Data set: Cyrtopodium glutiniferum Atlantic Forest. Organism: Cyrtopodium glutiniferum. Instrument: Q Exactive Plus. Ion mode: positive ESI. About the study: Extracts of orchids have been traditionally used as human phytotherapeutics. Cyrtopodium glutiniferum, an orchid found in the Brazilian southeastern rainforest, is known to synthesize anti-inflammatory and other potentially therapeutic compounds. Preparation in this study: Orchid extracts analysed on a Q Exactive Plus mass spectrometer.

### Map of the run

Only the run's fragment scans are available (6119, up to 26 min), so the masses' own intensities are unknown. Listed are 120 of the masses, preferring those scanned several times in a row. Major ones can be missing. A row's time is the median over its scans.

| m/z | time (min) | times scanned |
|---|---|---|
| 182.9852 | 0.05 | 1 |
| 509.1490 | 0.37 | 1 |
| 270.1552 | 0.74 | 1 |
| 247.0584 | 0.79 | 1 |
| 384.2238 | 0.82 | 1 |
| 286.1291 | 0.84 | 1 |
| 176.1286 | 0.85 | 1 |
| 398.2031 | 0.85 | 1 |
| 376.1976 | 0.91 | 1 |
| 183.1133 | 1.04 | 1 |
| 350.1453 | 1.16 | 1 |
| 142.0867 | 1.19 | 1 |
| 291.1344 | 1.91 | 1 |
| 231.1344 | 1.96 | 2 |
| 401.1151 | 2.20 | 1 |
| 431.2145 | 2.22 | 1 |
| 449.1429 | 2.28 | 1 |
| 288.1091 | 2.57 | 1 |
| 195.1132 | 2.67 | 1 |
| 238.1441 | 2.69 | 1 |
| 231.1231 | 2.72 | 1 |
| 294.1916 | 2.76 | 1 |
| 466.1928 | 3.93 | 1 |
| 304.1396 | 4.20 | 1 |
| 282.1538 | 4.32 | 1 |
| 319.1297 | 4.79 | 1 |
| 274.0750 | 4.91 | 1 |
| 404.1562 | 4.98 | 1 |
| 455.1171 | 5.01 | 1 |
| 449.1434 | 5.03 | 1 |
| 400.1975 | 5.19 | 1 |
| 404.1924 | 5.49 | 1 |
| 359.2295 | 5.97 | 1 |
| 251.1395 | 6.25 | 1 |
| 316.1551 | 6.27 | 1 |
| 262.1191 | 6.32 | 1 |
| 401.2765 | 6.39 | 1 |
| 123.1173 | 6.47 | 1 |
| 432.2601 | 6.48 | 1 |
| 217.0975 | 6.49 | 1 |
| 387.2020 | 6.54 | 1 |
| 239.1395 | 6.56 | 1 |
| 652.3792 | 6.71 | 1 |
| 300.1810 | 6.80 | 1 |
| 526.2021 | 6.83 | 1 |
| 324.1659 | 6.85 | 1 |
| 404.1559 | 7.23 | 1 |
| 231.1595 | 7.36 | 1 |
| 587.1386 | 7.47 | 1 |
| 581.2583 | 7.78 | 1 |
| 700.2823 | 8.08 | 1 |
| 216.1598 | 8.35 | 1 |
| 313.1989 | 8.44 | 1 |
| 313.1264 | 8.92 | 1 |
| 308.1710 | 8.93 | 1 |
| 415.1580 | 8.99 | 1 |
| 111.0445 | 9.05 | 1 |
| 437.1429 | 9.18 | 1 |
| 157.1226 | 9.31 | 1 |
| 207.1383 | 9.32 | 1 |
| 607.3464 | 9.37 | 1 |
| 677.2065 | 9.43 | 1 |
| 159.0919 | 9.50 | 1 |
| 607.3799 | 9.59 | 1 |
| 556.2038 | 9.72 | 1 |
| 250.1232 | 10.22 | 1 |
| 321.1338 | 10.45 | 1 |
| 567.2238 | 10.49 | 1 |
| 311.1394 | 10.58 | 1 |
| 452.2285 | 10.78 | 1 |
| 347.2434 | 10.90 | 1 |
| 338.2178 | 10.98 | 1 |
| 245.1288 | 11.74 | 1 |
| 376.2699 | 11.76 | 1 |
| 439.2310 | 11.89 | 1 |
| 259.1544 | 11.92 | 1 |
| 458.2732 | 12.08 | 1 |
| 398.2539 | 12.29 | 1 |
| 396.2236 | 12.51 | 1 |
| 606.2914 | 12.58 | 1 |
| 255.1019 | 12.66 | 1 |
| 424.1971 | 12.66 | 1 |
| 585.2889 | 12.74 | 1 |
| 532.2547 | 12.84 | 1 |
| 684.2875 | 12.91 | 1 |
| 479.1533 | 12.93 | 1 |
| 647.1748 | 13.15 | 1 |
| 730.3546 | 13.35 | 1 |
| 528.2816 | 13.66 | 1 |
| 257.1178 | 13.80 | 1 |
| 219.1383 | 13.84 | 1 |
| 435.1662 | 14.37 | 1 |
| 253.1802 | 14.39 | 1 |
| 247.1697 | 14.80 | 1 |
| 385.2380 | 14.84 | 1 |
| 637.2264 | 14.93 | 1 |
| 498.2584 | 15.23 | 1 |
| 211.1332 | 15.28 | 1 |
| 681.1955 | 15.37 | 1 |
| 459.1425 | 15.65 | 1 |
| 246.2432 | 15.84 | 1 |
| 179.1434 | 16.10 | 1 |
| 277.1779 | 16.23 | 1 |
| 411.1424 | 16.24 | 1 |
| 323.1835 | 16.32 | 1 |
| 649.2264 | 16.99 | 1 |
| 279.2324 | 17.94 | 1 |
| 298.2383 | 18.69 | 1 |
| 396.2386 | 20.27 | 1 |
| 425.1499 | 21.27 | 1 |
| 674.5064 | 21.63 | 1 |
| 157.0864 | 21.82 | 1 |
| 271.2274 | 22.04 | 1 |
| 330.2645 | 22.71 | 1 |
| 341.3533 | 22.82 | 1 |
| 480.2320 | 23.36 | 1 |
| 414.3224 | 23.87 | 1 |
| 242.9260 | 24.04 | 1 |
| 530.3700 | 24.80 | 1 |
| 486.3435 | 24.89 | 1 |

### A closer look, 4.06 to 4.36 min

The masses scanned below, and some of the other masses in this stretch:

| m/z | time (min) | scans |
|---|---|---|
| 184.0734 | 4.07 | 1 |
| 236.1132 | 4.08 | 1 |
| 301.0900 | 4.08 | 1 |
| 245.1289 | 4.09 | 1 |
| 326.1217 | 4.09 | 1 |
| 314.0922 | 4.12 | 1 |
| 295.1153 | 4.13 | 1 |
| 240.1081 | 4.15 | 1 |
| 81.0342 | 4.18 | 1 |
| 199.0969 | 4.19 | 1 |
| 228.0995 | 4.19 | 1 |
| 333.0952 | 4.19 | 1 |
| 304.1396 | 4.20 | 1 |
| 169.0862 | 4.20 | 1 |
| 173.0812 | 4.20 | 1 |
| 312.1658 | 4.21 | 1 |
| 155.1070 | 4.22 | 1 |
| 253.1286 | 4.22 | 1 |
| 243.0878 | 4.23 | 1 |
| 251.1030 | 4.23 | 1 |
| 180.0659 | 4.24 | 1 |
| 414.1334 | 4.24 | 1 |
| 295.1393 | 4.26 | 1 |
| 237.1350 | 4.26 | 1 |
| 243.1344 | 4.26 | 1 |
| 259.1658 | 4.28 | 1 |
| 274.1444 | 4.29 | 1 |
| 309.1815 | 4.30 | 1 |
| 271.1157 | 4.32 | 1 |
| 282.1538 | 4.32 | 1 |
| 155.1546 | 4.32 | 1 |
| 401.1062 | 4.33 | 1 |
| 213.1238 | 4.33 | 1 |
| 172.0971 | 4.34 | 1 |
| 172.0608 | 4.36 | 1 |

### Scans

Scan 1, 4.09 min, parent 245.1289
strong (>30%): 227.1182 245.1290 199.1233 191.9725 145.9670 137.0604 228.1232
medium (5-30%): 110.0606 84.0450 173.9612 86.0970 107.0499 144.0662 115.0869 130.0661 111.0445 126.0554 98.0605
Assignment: Composition C14H17N2O2+; not identified further. Confidence 0.99.
Peak formulas, by exact mass: 245.1290 precursor; 227.1182 C14H15N2O+ (H2O lost); 199.1233 C13H15N2+ (CH2O2 lost); 137.0604 C8H9O2+ (C6H8N2 lost); 130.0661 C9H8N+ (C5H9NO2 lost); 126.0554 C6H8NO2+ (C8H9N lost); 115.0869 C5H11N2O+ (C9H6O lost); 111.0445 C6H7O2+ (C8H10N2 lost); 110.0606 C6H8NO+ (C8H9NO lost); 107.0499 C7H7O+ (C7H10N2O lost); 98.0605 C5H8NO+ (C9H9NO lost); 86.0970 C5H12N+ (C9H5NO2 lost); 84.0450 C4H6NO+ (C10H11NO lost)

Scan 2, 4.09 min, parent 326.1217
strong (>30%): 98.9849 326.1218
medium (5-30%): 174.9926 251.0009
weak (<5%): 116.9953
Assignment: Composition C13H21NNaO7+; not identified further. Another ion of the same compound would help confirm this. Confidence 0.98.

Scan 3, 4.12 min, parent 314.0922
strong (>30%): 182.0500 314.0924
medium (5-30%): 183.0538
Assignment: C11H16N5O4S+; most likely C11H15N5O4S as [M+H]+. No structure assigned. Confidence 0.99.
Peak formulas, by exact mass: 314.0924 precursor; 182.0500 C6H8N5S+ (C5H8O4 lost)
Possible structures for C11H15N5O4S [M+H]+ (probability): CSc1nc(N)c2ncn(C3OC(CO)C(O)C3O)c2n1, p=0.13; Cn1c[n+](C2OC(CO)C(O)C2O)c2nc(N)nc([S-])c21, p=0.03; CSc1nc(N)nc2c1ncn2C1OC(CO)C(O)C1O, p=0.03; none of these, p=0.81

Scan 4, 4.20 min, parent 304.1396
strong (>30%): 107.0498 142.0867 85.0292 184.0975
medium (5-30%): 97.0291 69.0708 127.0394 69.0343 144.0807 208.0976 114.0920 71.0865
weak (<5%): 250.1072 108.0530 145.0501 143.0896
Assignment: Composition C13H22NO7+; not identified further. Confidence 1.00.
Peak formulas, by exact mass: 208.0976 C11H14NO3+; 184.0975 C9H14NO3+ (C4H8O4 lost); 144.0807 C10H10N+; 142.0867 C7H12NO2+ (C6H10O5 lost); 127.0394 C6H7O3+ (C7H15NO4 lost); 114.0920 C6H12NO+ (C7H10O6 lost); 107.0498 C7H7O+ (C6H15NO6 lost); 97.0291 C5H5O2+; 85.0292 C4H5O2+; 71.0865 C5H11+; 69.0708 C5H9+; 69.0343 C4H5O+

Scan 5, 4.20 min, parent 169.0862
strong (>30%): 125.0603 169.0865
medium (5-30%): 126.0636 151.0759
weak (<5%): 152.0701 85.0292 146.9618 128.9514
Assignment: C9H13O3+; most likely C9H12O3 as [M+H]+. No structure assigned. Confidence 0.95.
Peak formulas, by exact mass: 169.0865 precursor; 151.0759 C9H11O2+ (H2O lost); 125.0603 C7H9O2+ (C2H4O lost)
Possible structures for C9H12O3 [M+H]+ (probability): 2-(4-methoxyphenoxy)ethanol, COc1ccc(OCCO)cc1, p=0.18; none of these, p=0.82

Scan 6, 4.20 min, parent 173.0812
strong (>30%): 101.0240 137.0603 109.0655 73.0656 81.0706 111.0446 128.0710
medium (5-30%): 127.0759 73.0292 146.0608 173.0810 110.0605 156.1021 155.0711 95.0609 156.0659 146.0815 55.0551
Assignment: Composition C8H13O4+; not identified further. Confidence 1.00.
Peak formulas, by exact mass: 173.0810 precursor; 155.0711 C8H11O3+ (H2O lost); 137.0603 C8H9O2+ (2 H2O lost); 127.0759 C7H11O2+ (CH2O2 lost); 111.0446 C6H7O2+ (C2H6O2 lost); 109.0655 C7H9O+ (CH2O2 + H2O lost); 101.0240 C4H5O3+ (C4H8O lost); 81.0706 C6H9+ (C2H4O4 lost); 73.0656 C4H9O+ (C4H4O3 lost); 73.0292 C3H5O2+ (C5H8O2 lost); 55.0551 C4H7+ (C4H6O4 lost)

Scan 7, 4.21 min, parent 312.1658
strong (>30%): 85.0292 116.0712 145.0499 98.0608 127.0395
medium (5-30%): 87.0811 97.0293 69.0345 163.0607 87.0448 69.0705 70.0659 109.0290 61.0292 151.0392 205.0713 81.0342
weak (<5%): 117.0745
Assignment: Composition C12H26NO8+; not identified further. Confidence 1.00.
Peak formulas, by exact mass: 163.0607 C6H11O5+ (C6H15NO3 lost); 151.0392 C8H7O3+; 145.0499 C6H9O4+; 127.0395 C6H7O3+; 109.0290 C6H5O2+; 97.0293 C5H5O2+; 87.0811 C5H11O+; 87.0448 C4H7O2+; 85.0292 C4H5O2+; 81.0342 C5H5O+; 69.0705 C5H9+; 69.0345 C4H5O+; 61.0292 C2H5O2+

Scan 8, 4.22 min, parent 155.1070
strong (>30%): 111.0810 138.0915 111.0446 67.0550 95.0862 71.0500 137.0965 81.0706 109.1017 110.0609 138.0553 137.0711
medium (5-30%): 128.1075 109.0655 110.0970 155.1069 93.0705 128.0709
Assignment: Mass differences fit H2O to 137.0965, CH2O2 to 109.1017, C2H6O to 109.0655, C2H4O2 to 95.0862. By mass alone: 137.0965 C9H13O+, 111.0810 C7H11O+, 111.0446 C6H7O2+, 110.0970 C7H12N+, 110.0609 C6H8NO+, 109.1017 C8H13+, 109.0655 C7H9O+, 95.0862 C7H11+, 93.0705 C7H9+, 81.0706 C6H9+, 71.0500 C4H7O+, 67.0550 C5H7+.

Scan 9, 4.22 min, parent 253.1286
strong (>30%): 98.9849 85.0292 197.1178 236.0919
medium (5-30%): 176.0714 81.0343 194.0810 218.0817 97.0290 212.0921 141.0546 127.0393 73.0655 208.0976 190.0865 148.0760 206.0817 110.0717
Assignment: C10H21O7+; most likely C10H20O7 as [M+H]+. No structure assigned. Some main peaks are unassigned, so the spectrum may be mixed.

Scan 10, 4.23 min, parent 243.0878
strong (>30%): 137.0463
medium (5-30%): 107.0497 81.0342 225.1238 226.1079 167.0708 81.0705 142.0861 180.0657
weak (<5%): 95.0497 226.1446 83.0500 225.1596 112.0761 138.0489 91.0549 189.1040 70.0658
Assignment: Candidate ion formulas, none certain: C12H11N4O2+ 0.53. Top candidate: [M+H]+ of C12H10N4O2. Assuming C12H11N4O2+: fragment formulas: 137.0463 C5H5N4O+, 107.0497 C7H7O+, 95.0497 C6H7O+, 91.0549 C7H7+, 83.0500 C5H7O+, 81.0342 C5H5O+.

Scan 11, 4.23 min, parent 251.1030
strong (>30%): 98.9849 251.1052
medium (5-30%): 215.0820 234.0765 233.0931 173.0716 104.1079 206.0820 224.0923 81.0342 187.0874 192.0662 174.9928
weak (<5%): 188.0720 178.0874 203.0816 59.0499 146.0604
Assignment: Tentative composition C12H15N2O4+.

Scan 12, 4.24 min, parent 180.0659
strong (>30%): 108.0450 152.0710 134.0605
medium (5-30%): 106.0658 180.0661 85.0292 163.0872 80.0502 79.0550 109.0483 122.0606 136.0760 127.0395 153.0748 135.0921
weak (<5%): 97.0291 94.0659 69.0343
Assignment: Composition C9H10NO3+; not identified further. Confidence 1.00.
Peak formulas, by exact mass: 180.0661 precursor; 152.0710 C8H10NO2+ (CO lost); 136.0760 C8H10NO+ (CO2 lost); 134.0605 C8H8NO+ (CH2O2 lost); 127.0395 C6H7O3+ (C3H3N lost); 122.0606 C7H8NO+ (C2H2O2 lost); 108.0450 C6H6NO+ (C3H4O2 lost); 106.0658 C7H8N+ (C2H2O3 lost); 97.0291 C5H5O2+ (C4H5NO lost); 94.0659 C6H8N+ (C3H2O3 lost); 85.0292 C4H5O2+ (C5H5NO lost); 80.0502 C5H6N+ (C4H4O3 lost); 79.0550 C6H7+ (C3H3NO3 lost); 69.0343 C4H5O+ (C5H5NO2 lost)

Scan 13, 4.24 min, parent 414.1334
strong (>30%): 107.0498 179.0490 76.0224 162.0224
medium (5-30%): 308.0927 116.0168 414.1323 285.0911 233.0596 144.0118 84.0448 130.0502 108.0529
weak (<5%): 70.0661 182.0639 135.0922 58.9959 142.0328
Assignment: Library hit: S-(4-Hydroxybenzyl)glutathione; C17H23N3O7S; [M+H]+; NC(CCC(=O)NC(CSCc1ccc(O)cc1)C(=O)NCC(=O)O)C(=O)O. Alternative with the same formula: C=CC=CC=CC(=O)NC(CCC(=O)NC(CS)C(=O)NCC(=O)O)C(=O)O.
Peak formulas, by exact mass: 414.1323 precursor; 308.0927 C10H18N3O6S+ (C7H6O lost); 285.0911 C12H17N2O4S+ (C5H7NO3 lost); 182.0639 C9H12NOS+; 179.0490 C5H11N2O3S+; 162.0224 C5H8NO3S+; 144.0118 C5H6NO2S+; 142.0328 C6H8NOS+; 130.0502 C5H8NO3+; 116.0168 C4H6NOS+; 107.0498 C7H7O+; 84.0448 C4H6NO+; 76.0224 C2H6NS+; 58.9959 C2H3S+

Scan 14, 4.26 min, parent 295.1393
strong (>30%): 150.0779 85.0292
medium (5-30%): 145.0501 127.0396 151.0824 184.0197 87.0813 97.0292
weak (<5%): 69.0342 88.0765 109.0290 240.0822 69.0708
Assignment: C12H23O8+; most likely C12H22O8 as [M+H]+. No structure assigned. Some main peaks are unassigned, so the spectrum may be mixed.

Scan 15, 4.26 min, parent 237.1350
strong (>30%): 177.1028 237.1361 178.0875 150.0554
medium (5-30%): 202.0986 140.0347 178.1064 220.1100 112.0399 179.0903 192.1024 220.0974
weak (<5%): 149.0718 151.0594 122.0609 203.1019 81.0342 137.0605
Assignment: Composition C11H17N4O2+; not identified further. Confidence 0.98.
Peak formulas, by exact mass: 237.1361 precursor; 220.1100 C11H14N3O2+ (NH3 lost); 202.0986 C11H12N3O+ (H2O + NH3 lost); 178.0875 C10H12NO2+ (CH5N3 lost); 177.1028 C10H13N2O+ (CH4N2O lost); 150.0554 C8H8NO2+ (C3H9N3 lost); 149.0718 C8H9N2O+ (C3H8N2O lost); 140.0347 C4H4N4O2+•; 112.0399 C5H6NO2+ (C6H11N3 lost)

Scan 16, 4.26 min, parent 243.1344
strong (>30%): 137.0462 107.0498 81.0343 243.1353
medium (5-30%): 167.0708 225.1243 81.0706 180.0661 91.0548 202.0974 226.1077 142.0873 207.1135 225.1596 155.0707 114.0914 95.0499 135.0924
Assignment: Tentative composition C11H19N2O4+. Confidence 0.87.
Peak formulas, by exact mass: 243.1353 precursor; 226.1077 C11H16NO4+ (NH3 lost); 225.1243 C11H17N2O3+ (H2O lost); 207.1135 C11H15N2O2+ (2 H2O lost); 180.0661 C9H10NO3+; 167.0708 C9H11O3+ (C2H8N2O lost); 155.0707 C8H11O3+ (C3H8N2O lost); 142.0873 C7H12NO2+ (C4H7NO2 lost); 135.0924 C8H11N2+ (C3H8O4 lost); 114.0914 C6H12NO+ (C5H7NO3 lost); 107.0498 C7H7O+ (C4H12N2O3 lost); 95.0499 C6H7O+ (C5H12N2O3 lost); 91.0548 C7H7+ (C4H12N2O4 lost); 81.0706 C6H9+ (C5H10N2O4 lost); 81.0343 C5H5O+ (C6H14N2O3 lost)

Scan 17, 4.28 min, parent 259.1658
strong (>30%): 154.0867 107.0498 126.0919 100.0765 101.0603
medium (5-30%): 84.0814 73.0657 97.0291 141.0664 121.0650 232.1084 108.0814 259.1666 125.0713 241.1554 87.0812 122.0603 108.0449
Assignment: C12H23N2O4+; most likely C12H22N2O4 as [M+H]+. No structure assigned. Confidence 0.92.
Peak formulas, by exact mass: 259.1666 precursor; 241.1554 C12H21N2O3+ (H2O lost); 154.0867 C8H12NO2+ (C4H11NO2 lost); 141.0664 C6H9N2O2+ (C6H14O2 lost); 126.0919 C7H12NO+ (C5H11NO3 lost); 125.0713 C6H9N2O+ (C6H14O3 lost); 122.0603 C7H8NO+; 121.0650 C8H9O+; 108.0814 C7H10N+ (C5H13NO4 lost); 108.0449 C6H6NO+; 107.0498 C7H7O+; 101.0603 C5H9O2+ (C7H14N2O2 lost); 100.0765 C5H10NO+ (C7H13NO3 lost); 97.0291 C5H5O2+ (C7H18N2O2 lost); 87.0812 C5H11O+ (C7H12N2O3 lost); 84.0814 C5H10N+ (C7H13NO4 lost); 73.0657 C4H9O+ (C8H14N2O3 lost)

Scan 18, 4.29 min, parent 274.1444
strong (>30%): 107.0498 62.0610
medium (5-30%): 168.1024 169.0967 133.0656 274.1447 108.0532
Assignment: C16H20NO3+; most likely C16H19NO3 as [M+H]+. No structure assigned. Confidence 0.97.
Peak formulas, by exact mass: 274.1447 precursor; 168.1024 C9H14NO2+ (C7H6O lost); 133.0656 C9H9O+ (C7H11NO2 lost); 107.0498 C7H7O+ (C9H13NO2 lost); 62.0610 C2H8NO+
Possible structures for C16H19NO3 [M+H]+ (probability): OCCN(Cc1ccccc1O)Cc1ccccc1O, p=0.32; none of these, p=0.68

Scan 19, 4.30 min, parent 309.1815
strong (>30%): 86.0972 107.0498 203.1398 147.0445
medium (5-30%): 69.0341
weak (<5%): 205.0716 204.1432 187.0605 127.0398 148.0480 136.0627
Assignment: C16H25N2O4+; most likely C16H24N2O4 as [M+H]+. No structure assigned. Confidence 0.87. Likely class: Carboxylic acids and derivatives.
Peak formulas, by exact mass: 203.1398 C9H19N2O3+ (C7H6O lost); 147.0445 C9H7O2+ (C7H18N2O2 lost); 107.0498 C7H7O+; 86.0972 C5H12N+; 69.0341 C4H5O+

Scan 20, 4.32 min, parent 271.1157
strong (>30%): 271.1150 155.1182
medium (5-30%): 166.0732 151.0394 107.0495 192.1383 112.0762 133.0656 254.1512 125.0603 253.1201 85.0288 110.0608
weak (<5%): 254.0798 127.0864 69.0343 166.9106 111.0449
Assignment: By mass alone: 166.0732 C6H8N5O+, 112.0762 C6H10NO+, 110.0608 C6H8NO+, 107.0495 C7H7O+, 85.0288 C4H5O2+, 69.0343 C4H5O+.

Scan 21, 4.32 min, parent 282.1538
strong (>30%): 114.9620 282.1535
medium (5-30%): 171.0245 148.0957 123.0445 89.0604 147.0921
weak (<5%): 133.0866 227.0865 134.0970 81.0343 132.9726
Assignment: By mass alone: 123.0445 C7H7O2+, 89.0604 C4H9O2+.

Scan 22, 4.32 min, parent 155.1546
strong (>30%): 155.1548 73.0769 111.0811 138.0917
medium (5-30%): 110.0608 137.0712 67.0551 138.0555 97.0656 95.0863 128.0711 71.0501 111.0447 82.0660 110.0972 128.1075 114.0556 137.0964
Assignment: Tentative composition C9H19N2+. The call may need more than this one scan.

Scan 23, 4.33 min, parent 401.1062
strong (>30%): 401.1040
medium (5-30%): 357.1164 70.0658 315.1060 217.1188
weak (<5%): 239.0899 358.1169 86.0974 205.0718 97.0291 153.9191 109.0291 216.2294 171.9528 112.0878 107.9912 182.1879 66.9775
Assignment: Candidate ion formulas, none certain: C13H17N6O9+ 0.37. Mass differences fit C3H2O3 to 315.1060. By mass alone: 112.0878 C5H10N3+, 109.0291 C6H5O2+, 97.0291 C5H5O2+, 86.0974 C5H12N+, 70.0658 C4H8N+. Possible markers: 70.0658 (proline immonium).

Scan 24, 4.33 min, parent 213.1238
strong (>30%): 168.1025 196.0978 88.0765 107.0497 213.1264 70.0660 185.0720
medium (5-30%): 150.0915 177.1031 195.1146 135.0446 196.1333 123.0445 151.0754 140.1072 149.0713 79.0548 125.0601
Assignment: C10H17N2O3+; most likely C10H16N2O3 as [M+H]+. No structure assigned. Confidence 0.84.
Peak formulas, by exact mass: 213.1264 precursor; 196.0978 C10H14NO3+ (NH3 lost); 195.1146 C10H15N2O2+ (H2O lost); 177.1031 C10H13N2O+ (2 H2O lost); 168.1025 C9H14NO2+ (CH3NO lost); 151.0754 C9H11O2+ (CH6N2O lost); 150.0915 C9H12NO+ (CH5NO2 lost); 149.0713 C8H9N2O+; 140.1072 C8H14NO+ (C2H3NO2 lost); 135.0446 C8H7O2+; 125.0601 C7H9O2+ (C3H8N2O lost); 123.0445 C7H7O2+ (C3H10N2O lost); 107.0497 C7H7O+ (C3H10N2O2 lost); 88.0765 C4H10NO+ (C6H7NO2 lost); 79.0548 C6H7+ (C4H10N2O3 lost); 70.0660 C4H8N+ (C6H9NO3 lost)
Possible structures (probability): 5-amino-2-(pent-4-ynoylamino)pentanoic acid, C#CCCC(=O)NC(CCCN)C(=O)O as [M+H]+, p=0.07; Metyrosine, CC(N)(Cc1ccc(O)cc1)C(=O)O as [M+NH4]+, p=0.03; none of these, p=0.90

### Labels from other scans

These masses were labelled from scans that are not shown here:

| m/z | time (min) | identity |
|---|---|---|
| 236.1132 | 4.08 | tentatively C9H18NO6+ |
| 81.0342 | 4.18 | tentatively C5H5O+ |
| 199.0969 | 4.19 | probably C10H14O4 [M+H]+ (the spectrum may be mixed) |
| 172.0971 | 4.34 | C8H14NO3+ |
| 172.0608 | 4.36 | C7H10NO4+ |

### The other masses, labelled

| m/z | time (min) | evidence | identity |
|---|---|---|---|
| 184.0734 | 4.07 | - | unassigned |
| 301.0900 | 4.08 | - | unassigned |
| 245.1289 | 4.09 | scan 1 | C14H17N2O2+ |
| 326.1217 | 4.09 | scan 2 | probably C13H21NNaO7+ |
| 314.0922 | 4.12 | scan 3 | probably C11H15N5O4S [M+H]+ |
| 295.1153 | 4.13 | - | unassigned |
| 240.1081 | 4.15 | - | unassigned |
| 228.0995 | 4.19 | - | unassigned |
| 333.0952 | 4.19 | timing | probably [M+K]+ of the molecule that gives 295.1393 (C12H22O8) |
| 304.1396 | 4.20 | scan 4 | C13H22NO7+ |
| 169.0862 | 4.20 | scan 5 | probably C9H12O3 [M+H]+ |
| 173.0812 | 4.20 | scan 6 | C8H13O4+ |
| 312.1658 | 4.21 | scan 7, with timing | probably [M+NH4]+ of the molecule that gives 295.1393 (C12H22O8) |
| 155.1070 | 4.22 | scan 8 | unassigned |
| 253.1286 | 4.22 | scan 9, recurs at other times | probably C10H20O7 [M+H]+ (the spectrum may be mixed) (perhaps background, or a peak's tail) |
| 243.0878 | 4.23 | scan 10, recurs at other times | unassigned (perhaps background, or a peak's tail) |
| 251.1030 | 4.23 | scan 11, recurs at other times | tentatively C12H15N2O4+ (perhaps background, or a peak's tail) |
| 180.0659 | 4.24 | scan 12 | C9H10NO3+ |
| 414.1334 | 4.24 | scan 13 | putatively S-(4-Hydroxybenzyl)glutathione or an isomer, C17H23N3O7S [M+H]+ |
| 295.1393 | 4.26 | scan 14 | probably C12H22O8 [M+H]+ (the spectrum may be mixed) |
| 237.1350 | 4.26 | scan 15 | C11H17N4O2+ |
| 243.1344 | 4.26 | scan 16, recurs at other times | tentatively C11H19N2O4+ (perhaps background, or a peak's tail) |
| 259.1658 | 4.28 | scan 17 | probably C12H22N2O4 [M+H]+ |
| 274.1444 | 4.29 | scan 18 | probably C16H19NO3 [M+H]+ |
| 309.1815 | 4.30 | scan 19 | probably C16H24N2O4 [M+H]+ |
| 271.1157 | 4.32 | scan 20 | unassigned |
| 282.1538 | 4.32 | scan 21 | unassigned |
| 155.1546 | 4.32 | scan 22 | tentatively C9H19N2+ |
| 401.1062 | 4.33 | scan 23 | unassigned |
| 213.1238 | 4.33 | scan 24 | probably C10H16N2O3 [M+H]+ |

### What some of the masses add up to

- At 4.26 min, 3 masses probably come from one molecule, C12H22O8: 295.1393 [M+H]+, 312.1658 [M+NH4]+ and 333.0952 [M+K]+.